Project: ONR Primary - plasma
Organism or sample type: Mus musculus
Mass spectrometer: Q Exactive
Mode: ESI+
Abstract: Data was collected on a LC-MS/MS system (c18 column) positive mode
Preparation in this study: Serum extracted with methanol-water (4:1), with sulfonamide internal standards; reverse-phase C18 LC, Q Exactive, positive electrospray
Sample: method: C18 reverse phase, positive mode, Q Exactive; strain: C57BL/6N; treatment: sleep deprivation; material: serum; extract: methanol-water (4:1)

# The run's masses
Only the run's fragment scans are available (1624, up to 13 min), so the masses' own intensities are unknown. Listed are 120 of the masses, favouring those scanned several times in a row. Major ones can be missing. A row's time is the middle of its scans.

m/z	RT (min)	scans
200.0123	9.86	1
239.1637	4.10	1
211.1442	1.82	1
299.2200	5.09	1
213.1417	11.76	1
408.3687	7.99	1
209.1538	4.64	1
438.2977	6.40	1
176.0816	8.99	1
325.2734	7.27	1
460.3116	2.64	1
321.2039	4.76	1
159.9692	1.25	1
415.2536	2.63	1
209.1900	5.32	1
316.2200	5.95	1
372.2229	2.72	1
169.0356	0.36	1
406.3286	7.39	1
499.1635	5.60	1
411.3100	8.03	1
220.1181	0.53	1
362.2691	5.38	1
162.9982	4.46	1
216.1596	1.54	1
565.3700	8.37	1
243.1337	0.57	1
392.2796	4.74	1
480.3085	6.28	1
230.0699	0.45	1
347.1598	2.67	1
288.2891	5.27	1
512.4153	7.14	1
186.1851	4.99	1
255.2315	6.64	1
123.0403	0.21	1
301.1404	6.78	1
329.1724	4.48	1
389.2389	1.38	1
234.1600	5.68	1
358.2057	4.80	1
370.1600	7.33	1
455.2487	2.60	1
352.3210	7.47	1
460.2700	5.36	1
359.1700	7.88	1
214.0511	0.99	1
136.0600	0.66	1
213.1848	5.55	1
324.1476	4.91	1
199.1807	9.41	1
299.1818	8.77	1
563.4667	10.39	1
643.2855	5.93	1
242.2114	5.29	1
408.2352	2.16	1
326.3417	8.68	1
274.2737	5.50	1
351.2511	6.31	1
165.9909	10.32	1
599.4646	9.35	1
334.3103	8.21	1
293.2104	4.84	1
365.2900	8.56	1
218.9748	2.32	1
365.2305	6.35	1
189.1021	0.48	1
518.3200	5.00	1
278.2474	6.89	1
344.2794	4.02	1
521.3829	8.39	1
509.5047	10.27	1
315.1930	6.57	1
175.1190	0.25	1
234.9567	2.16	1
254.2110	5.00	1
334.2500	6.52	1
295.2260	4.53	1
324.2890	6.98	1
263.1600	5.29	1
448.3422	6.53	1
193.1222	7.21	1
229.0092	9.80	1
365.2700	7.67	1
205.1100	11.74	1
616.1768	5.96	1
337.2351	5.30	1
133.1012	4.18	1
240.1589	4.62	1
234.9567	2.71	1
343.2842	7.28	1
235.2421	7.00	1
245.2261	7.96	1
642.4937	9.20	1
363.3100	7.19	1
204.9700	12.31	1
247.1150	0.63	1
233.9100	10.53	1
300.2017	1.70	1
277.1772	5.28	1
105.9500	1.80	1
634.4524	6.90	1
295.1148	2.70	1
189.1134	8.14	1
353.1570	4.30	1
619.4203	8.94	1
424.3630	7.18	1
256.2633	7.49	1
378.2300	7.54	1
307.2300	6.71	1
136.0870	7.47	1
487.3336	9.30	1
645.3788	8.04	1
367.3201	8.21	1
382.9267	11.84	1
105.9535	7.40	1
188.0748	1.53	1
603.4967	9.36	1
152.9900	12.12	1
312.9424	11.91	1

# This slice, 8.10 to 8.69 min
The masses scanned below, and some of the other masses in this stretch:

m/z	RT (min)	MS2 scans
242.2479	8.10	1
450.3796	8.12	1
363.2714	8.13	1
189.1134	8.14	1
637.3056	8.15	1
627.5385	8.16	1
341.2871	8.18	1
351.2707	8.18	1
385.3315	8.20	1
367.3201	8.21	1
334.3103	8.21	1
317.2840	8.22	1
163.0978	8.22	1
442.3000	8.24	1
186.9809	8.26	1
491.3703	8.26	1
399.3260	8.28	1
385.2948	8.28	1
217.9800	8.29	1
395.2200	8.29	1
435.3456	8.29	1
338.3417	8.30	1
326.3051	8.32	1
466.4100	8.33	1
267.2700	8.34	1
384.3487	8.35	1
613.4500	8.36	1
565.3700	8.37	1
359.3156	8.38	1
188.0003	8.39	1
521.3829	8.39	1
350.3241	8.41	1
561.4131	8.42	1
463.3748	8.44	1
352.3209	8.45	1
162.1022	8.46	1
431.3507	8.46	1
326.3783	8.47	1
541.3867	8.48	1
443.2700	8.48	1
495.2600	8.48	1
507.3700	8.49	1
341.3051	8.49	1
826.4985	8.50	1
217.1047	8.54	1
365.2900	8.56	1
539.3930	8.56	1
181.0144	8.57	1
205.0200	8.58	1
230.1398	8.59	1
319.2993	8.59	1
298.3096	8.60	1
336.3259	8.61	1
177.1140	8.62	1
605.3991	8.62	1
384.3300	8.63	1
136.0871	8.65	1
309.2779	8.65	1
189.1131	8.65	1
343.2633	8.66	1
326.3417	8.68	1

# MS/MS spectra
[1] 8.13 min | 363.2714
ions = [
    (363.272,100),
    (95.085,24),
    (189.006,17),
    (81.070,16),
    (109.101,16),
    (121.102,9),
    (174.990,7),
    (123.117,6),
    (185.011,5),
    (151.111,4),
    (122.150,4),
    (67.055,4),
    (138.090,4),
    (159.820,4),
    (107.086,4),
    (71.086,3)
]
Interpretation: By mass alone: 123.117 C9H15+, 121.102 C9H13+, 109.101 C8H13+, 107.086 C8H11+, 95.085 C7H11+, 81.070 C6H9+, 71.086 C5H11+, 67.055 C5H7+. Formula: undetermined. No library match.

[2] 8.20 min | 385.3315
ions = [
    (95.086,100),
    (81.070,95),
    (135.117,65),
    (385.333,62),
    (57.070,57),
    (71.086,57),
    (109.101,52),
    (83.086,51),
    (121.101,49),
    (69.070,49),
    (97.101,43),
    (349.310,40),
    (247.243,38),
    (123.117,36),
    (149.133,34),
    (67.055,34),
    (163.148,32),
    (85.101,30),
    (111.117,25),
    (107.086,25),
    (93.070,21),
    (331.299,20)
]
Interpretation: Ion C23H45O4+, likely [M+H]+ of C23H44O4; structure open. Estimated probability 0.76. Likely class: Fatty Acyls.
Peak assignments:
  57.070 C4H9+
  67.055 C5H7+
  69.070 C5H9+
  71.086 C5H11+
  81.070 C6H9+
  83.086 C6H11+
  85.101 C6H13+
  93.070 C7H9+
  95.086 C7H11+
  97.101 C7H13+
  107.086 C8H11+
  109.101 C8H13+
  111.117 C8H15+
  121.101 C9H13+
  123.117 C9H15+
  135.117 C10H15+
  149.133 C11H17+
  163.148 C12H19+
  331.299 C23H39O+ (loss of 3 H2O)
  349.310 C23H41O2+ (loss of 2 H2O)
  385.333 precursor
Candidates for C23H44O4 [M+H]+, with the chance of each:
  0.07 Tricosanedioic acid, O=C(O)CCCCCCCCCCCCCCCCCCCCCC(=O)O
  0.93 none of these

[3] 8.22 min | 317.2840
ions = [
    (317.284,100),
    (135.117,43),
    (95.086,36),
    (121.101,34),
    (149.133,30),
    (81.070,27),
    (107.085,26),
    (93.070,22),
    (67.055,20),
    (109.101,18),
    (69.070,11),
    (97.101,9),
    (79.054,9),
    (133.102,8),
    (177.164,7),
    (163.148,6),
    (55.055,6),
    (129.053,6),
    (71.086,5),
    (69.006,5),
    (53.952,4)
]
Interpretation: The ion is C22H37O+. Estimated probability 1.00.
Peak assignments:
  55.055 C4H7+
  67.055 C5H7+
  69.070 C5H9+
  71.086 C5H11+
  79.054 C6H7+
  81.070 C6H9+
  93.070 C7H9+
  95.086 C7H11+
  97.101 C7H13+
  107.085 C8H11+
  109.101 C8H13+
  121.101 C9H13+
  133.102 C10H13+
  135.117 C10H15+
  149.133 C11H17+
  163.148 C12H19+
  177.164 C13H21+
  317.284 precursor

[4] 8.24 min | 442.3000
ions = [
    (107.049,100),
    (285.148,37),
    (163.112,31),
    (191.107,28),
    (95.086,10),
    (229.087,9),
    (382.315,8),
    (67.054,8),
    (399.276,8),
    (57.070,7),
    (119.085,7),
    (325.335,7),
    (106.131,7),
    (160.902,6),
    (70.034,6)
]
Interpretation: By mass alone: 163.112 C11H15O+, 119.085 C9H11+, 107.049 C7H7O+, 95.086 C7H11+, 67.054 C5H7+, 57.070 C4H9+. Formula: undetermined. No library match.

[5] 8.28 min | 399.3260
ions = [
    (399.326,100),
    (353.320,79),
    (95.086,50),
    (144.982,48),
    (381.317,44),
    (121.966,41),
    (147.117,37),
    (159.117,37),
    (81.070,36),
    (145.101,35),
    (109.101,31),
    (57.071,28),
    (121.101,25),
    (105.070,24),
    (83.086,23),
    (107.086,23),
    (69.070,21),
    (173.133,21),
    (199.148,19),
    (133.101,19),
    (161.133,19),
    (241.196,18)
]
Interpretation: The ion is C27H43O2+. Estimated probability 1.00.
Peak assignments:
  57.071 C4H9+
  69.070 C5H9+
  81.070 C6H9+
  83.086 C6H11+
  95.086 C7H11+
  105.070 C8H9+
  107.086 C8H11+
  109.101 C8H13+
  121.101 C9H13+
  133.101 C10H13+
  145.101 C11H13+
  147.117 C11H15+
  159.117 C12H15+
  161.133 C12H17+
  173.133 C13H17+
  199.148 C15H19+
  241.196 C18H25+
  353.320 C26H41+ (loss of CH2O2)
  381.317 C27H41O+ (loss of H2O)
  399.326 precursor

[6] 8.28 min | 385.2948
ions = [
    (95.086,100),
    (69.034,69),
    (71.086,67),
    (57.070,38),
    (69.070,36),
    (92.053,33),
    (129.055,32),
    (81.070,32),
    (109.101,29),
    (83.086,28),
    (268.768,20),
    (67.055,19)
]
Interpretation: The ion is C22H41O5+. Estimated probability 1.00.
Peak assignments:
  57.070 C4H9+
  67.055 C5H7+
  69.034 C4H5O+
  69.070 C5H9+
  71.086 C5H11+
  81.070 C6H9+
  83.086 C6H11+
  95.086 C7H11+
  109.101 C8H13+
  129.055 C6H9O3+

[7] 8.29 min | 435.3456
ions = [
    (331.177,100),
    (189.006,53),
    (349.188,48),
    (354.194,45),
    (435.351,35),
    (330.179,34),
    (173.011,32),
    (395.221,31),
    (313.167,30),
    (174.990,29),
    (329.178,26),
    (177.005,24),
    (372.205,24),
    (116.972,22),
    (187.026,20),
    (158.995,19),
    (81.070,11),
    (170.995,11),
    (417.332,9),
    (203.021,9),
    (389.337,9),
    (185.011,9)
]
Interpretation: By mass alone: 81.070 C6H9+. Formula: undetermined. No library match.

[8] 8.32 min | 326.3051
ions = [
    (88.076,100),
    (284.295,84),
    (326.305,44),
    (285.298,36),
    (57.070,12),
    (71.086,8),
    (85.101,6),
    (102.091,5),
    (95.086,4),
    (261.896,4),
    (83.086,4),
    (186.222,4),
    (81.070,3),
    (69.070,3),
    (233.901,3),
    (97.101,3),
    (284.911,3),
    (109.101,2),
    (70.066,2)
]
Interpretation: The ion is C20H40NO2+. Estimated probability 1.00.
Peak assignments:
  57.070 C4H9+
  71.086 C5H11+
  85.101 C6H13+
  88.076 C4H10NO+
  95.086 C7H11+
  102.091 C5H12NO+
  284.295 C18H38NO+ (loss of C2H2O)
  326.305 precursor

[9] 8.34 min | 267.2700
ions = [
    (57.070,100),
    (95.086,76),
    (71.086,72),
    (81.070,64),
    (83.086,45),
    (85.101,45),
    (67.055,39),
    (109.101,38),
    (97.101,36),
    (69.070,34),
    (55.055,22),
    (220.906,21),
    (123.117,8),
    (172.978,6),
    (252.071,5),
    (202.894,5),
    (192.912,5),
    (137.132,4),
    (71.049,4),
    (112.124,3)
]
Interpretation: By mass alone: 123.117 C9H15+, 109.101 C8H13+, 97.101 C7H13+, 95.086 C7H11+, 85.101 C6H13+, 83.086 C6H11+, 81.070 C6H9+, 71.086 C5H11+, 69.070 C5H9+, 67.055 C5H7+, 57.070 C4H9+, 55.055 C4H7+. Formula: undetermined. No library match.

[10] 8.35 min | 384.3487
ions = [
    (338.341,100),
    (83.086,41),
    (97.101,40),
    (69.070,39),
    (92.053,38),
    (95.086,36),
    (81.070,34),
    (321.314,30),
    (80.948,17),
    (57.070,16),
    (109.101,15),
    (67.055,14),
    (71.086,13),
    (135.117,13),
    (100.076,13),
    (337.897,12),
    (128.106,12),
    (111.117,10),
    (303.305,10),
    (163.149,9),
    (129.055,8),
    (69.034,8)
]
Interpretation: Ion C23H46NO3+, likely [M+H]+ of C23H45NO3; structure open. Estimated probability 0.94.
Peak assignments:
  57.070 C4H9+
  67.055 C5H7+
  69.034 C4H5O+
  69.070 C5H9+
  71.086 C5H11+
  81.070 C6H9+
  83.086 C6H11+
  95.086 C7H11+
  97.101 C7H13+
  100.076 C5H10NO+
  109.101 C8H13+
  111.117 C8H15+
  128.106 C7H14NO+
  129.055 C6H9O3+
  135.117 C10H15+
  163.149 C12H19+
  303.305 C22H39+
  338.341 C22H44NO+ (loss of CH2O2)

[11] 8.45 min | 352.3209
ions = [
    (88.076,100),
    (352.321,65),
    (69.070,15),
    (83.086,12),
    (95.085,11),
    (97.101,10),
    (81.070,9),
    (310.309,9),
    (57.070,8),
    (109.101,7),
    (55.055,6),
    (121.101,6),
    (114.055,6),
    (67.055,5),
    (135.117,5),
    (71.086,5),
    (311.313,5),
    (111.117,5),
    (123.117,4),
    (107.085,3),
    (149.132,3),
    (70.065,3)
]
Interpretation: Ion C22H42NO2+, likely [M+H]+ of C22H41NO2; structure open. Estimated probability 0.88.
Peak assignments:
  55.055 C4H7+
  57.070 C4H9+
  67.055 C5H7+
  69.070 C5H9+
  71.086 C5H11+
  81.070 C6H9+
  83.086 C6H11+
  88.076 C4H10NO+
  95.085 C7H11+
  97.101 C7H13+
  109.101 C8H13+
  111.117 C8H15+
  114.055 C5H8NO2+
  121.101 C9H13+
  123.117 C9H15+
  135.117 C10H15+
  310.309 C20H40NO+ (loss of C2H2O)
  352.321 precursor
Candidates for C22H41NO2 [M+H]+, with the chance of each:
  0.45 1-morpholin-4-yloctadec-9-en-1-one, CCCCCCCCC=CCCCCCCCC(=O)N1CCOCC1
  0.55 none of these

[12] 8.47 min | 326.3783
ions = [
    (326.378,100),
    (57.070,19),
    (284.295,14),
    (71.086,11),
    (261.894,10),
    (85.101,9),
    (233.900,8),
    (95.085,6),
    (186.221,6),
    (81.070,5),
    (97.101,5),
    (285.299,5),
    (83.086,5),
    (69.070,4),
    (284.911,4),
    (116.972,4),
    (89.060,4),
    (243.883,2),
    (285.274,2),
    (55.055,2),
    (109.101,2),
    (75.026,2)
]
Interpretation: Tentative composition C22H48N+.

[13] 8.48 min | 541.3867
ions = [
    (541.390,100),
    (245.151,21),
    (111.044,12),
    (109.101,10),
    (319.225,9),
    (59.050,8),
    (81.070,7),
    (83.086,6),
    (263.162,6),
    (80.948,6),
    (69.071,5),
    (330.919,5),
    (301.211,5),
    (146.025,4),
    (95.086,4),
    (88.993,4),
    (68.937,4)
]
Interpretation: By mass alone: 111.044 C6H7O2+, 109.101 C8H13+, 95.086 C7H11+, 83.086 C6H11+, 81.070 C6H9+, 69.071 C5H9+, 59.050 C3H7O+. Formula candidates: C32H54NaO5+, score 0.11. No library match.

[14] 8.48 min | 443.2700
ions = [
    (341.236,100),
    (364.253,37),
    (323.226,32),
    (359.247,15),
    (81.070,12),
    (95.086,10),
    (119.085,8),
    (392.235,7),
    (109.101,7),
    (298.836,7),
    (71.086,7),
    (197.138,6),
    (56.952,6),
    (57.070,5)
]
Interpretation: By mass alone: 119.085 C9H11+, 109.101 C8H13+, 95.086 C7H11+, 81.070 C6H9+, 71.086 C5H11+, 57.070 C4H9+. Formula: undetermined. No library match.

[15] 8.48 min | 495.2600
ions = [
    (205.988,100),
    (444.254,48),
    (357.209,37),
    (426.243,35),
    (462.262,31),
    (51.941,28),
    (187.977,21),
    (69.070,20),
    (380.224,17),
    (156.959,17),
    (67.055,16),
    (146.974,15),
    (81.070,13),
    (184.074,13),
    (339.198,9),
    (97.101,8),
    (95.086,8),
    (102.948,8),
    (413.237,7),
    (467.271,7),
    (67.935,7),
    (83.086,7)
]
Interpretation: By mass alone: 97.101 C7H13+, 95.086 C7H11+, 83.086 C6H11+, 81.070 C6H9+, 69.070 C5H9+, 67.055 C5H7+. Formula: undetermined. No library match.

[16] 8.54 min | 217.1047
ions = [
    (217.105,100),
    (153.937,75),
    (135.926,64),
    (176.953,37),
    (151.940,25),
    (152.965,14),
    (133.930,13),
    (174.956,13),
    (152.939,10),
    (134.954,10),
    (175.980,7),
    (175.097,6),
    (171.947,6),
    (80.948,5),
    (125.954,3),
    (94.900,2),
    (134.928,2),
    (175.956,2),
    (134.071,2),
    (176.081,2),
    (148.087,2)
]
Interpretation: Likely inorganic or metal-containing ion. This scan alone may not settle the call. Estimated probability 0.78.

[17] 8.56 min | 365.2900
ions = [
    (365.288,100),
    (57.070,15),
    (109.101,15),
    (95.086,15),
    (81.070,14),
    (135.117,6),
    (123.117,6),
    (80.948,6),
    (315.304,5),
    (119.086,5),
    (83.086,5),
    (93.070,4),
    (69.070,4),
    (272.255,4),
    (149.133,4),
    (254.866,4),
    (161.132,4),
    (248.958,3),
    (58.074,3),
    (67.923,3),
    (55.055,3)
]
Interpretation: By mass alone: 149.133 C11H17+, 135.117 C10H15+, 123.117 C9H15+, 119.086 C9H11+, 109.101 C8H13+, 95.086 C7H11+, 93.070 C7H9+, 83.086 C6H11+, 81.070 C6H9+, 69.070 C5H9+, 57.070 C4H9+, 55.055 C4H7+. Formula candidates: C19H41O6+, score 0.43. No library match.

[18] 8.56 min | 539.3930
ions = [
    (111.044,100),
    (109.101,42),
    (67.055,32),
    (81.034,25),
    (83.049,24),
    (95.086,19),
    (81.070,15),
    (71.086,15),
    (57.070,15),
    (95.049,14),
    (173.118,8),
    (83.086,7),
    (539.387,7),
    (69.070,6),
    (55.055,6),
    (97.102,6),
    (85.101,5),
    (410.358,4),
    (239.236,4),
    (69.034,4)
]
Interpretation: Formula candidates: C31H55O7+, score 0.80. The first would be C31H54O7 as [M+H]+. Assuming C31H55O7+: fragment formulas: 173.118 C9H17O3+, 111.044 C6H7O2+, 109.101 C8H13+, 97.102 C7H13+, 95.086 C7H11+, 95.049 C6H7O+, 85.101 C6H13+, 83.086 C6H11+, 83.049 C5H7O+, 81.070 C6H9+, 81.034 C5H5O+, 71.086 C5H11+, 69.070 C5H9+, 67.055 C5H7+, 57.070 C4H9+, 55.055 C4H7+. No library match.

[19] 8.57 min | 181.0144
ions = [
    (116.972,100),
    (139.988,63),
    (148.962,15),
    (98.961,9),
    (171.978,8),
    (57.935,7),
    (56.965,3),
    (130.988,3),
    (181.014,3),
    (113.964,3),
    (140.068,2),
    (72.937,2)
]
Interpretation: Likely inorganic or metal-containing ion. Estimated probability 0.80.

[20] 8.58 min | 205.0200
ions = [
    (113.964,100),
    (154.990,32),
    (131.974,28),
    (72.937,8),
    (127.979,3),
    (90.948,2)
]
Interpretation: Likely inorganic or metal-containing ion. Estimated probability 0.80.

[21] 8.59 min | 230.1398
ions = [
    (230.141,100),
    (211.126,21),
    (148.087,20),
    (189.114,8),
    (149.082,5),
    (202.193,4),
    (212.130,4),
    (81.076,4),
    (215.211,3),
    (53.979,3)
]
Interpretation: The ion is C12H16N5+. This scan alone may not settle the call.

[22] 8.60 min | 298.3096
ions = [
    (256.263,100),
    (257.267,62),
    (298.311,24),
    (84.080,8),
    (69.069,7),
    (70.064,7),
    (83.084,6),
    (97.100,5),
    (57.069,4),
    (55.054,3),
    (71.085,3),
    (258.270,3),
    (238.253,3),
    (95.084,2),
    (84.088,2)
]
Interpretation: Ion C19H40NO+, likely [M+H]+ of C19H39NO; structure open. This scan alone may not settle the call. Estimated probability 0.88.
Peak assignments:
  57.069 C4H9+
  69.069 C5H9+
  70.064 C4H8N+
  256.263 C16H34NO+ (loss of C3H6)
  298.311 precursor

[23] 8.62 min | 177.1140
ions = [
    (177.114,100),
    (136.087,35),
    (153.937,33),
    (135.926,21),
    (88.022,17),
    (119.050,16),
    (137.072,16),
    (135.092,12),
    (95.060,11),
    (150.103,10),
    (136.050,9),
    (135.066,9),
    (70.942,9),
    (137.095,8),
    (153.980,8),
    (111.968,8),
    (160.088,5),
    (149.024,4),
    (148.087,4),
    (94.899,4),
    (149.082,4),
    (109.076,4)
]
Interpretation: Tentative composition C9H13N4+. This scan alone may not settle the call.

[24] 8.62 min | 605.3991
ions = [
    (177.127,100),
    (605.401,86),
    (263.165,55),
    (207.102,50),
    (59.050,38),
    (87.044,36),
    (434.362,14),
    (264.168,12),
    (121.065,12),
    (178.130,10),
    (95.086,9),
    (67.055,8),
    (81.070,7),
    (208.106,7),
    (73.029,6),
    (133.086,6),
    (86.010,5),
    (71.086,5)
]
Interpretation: By mass alone: 121.065 C8H9O+, 95.086 C7H11+, 87.044 C4H7O2+, 81.070 C6H9+, 73.029 C3H5O2+, 67.055 C5H7+, 59.050 C3H7O+. Formula candidates: C30H57N2O10+, score 0.09. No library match.

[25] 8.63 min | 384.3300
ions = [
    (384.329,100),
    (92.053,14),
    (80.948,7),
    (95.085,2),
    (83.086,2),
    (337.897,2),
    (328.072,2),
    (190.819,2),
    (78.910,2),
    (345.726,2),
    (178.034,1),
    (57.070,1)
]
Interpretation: By mass alone: 95.085 C7H11+, 83.086 C6H11+, 57.070 C4H9+. Formula: undetermined. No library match.

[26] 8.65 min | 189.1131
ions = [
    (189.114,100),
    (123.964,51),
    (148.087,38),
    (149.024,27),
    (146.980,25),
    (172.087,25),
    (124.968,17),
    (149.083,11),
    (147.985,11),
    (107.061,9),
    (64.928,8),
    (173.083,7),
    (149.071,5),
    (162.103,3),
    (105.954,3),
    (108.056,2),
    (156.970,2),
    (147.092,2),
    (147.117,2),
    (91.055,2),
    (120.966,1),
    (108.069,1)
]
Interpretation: The ion is C10H13N4+. May be an in-source fragment.

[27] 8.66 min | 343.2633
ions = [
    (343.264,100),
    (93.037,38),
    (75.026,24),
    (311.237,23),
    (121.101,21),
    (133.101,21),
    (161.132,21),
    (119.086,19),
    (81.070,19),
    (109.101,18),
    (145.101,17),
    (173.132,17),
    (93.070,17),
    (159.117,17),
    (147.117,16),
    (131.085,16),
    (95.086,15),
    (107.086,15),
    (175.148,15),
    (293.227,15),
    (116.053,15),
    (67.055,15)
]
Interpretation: Tentative composition C23H35O2+. Estimated probability 0.74.
Peak assignments:
  67.055 C5H7+
  81.070 C6H9+
  93.070 C7H9+
  95.086 C7H11+
  107.086 C8H11+
  109.101 C8H13+
  119.086 C9H11+
  121.101 C9H13+
  131.085 C10H11+
  133.101 C10H13+
  145.101 C11H13+
  147.117 C11H15+
  159.117 C12H15+
  161.132 C12H17+
  173.132 C13H17+
  175.148 C13H19+
  293.227 C22H29+
  311.237 C22H31O+ (loss of CH4O)
  343.264 precursor

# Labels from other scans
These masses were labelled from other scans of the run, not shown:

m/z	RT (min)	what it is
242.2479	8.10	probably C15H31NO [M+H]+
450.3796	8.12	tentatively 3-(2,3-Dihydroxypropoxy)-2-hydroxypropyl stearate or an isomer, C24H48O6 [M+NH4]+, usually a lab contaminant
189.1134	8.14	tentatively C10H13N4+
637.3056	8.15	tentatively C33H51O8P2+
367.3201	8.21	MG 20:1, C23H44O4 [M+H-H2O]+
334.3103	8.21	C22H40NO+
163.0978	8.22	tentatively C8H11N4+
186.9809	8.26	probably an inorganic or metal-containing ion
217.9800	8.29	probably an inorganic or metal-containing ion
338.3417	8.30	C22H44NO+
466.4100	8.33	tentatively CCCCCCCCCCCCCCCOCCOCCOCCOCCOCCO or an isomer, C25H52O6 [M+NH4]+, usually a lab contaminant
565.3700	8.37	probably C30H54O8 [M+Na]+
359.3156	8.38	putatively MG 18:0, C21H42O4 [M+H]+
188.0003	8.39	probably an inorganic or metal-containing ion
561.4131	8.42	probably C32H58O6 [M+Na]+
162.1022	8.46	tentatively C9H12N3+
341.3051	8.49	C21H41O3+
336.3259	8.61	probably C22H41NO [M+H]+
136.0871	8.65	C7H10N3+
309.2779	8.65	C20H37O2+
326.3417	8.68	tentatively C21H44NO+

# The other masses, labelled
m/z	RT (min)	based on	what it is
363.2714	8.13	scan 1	not assigned
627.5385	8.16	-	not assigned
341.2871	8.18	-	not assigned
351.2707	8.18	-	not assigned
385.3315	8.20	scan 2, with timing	probably [M+H]+ of the molecule that gives 367.3201 (MG 20:1)
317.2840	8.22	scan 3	C22H37O+
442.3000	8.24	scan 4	not assigned
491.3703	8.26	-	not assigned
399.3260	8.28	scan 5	C27H43O2+
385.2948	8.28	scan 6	C22H41O5+
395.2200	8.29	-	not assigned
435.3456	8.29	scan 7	not assigned
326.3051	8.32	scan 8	C20H40NO2+
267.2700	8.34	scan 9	not assigned
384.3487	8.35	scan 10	probably C23H45NO3 [M+H]+
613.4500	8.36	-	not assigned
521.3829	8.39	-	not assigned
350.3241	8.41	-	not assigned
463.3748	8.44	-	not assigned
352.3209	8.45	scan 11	probably C22H41NO2 [M+H]+
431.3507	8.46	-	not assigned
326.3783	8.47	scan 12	tentatively C22H48N+
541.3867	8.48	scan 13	not assigned
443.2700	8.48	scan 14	not assigned
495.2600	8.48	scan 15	not assigned
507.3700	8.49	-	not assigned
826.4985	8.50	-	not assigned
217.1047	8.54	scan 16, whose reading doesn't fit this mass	not assigned
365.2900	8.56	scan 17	not assigned
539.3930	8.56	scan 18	not assigned
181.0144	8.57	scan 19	probably an inorganic or metal-containing ion
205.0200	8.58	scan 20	probably an inorganic or metal-containing ion
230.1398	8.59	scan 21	probably C12H16N5+
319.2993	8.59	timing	probably [M+H-NH3]+ of the molecule that gives 336.3259 (C22H41NO)
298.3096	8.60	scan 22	probably C19H39NO [M+H]+
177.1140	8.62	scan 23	tentatively C9H13N4+
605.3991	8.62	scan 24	not assigned
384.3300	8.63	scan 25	not assigned
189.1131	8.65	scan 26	probably C10H13N4+
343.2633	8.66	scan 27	tentatively C23H35O2+

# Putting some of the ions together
- At 8.21 min, 2 masses probably come from one molecule, MG 20:1 (C23H44O4): 367.3201 [M+H-H2O]+ and 385.3315 [M+H]+.
- At 8.61 min, 2 masses probably come from one molecule, C22H41NO: 336.3259 [M+H]+ and 319.2993 [M+H-NH3]+.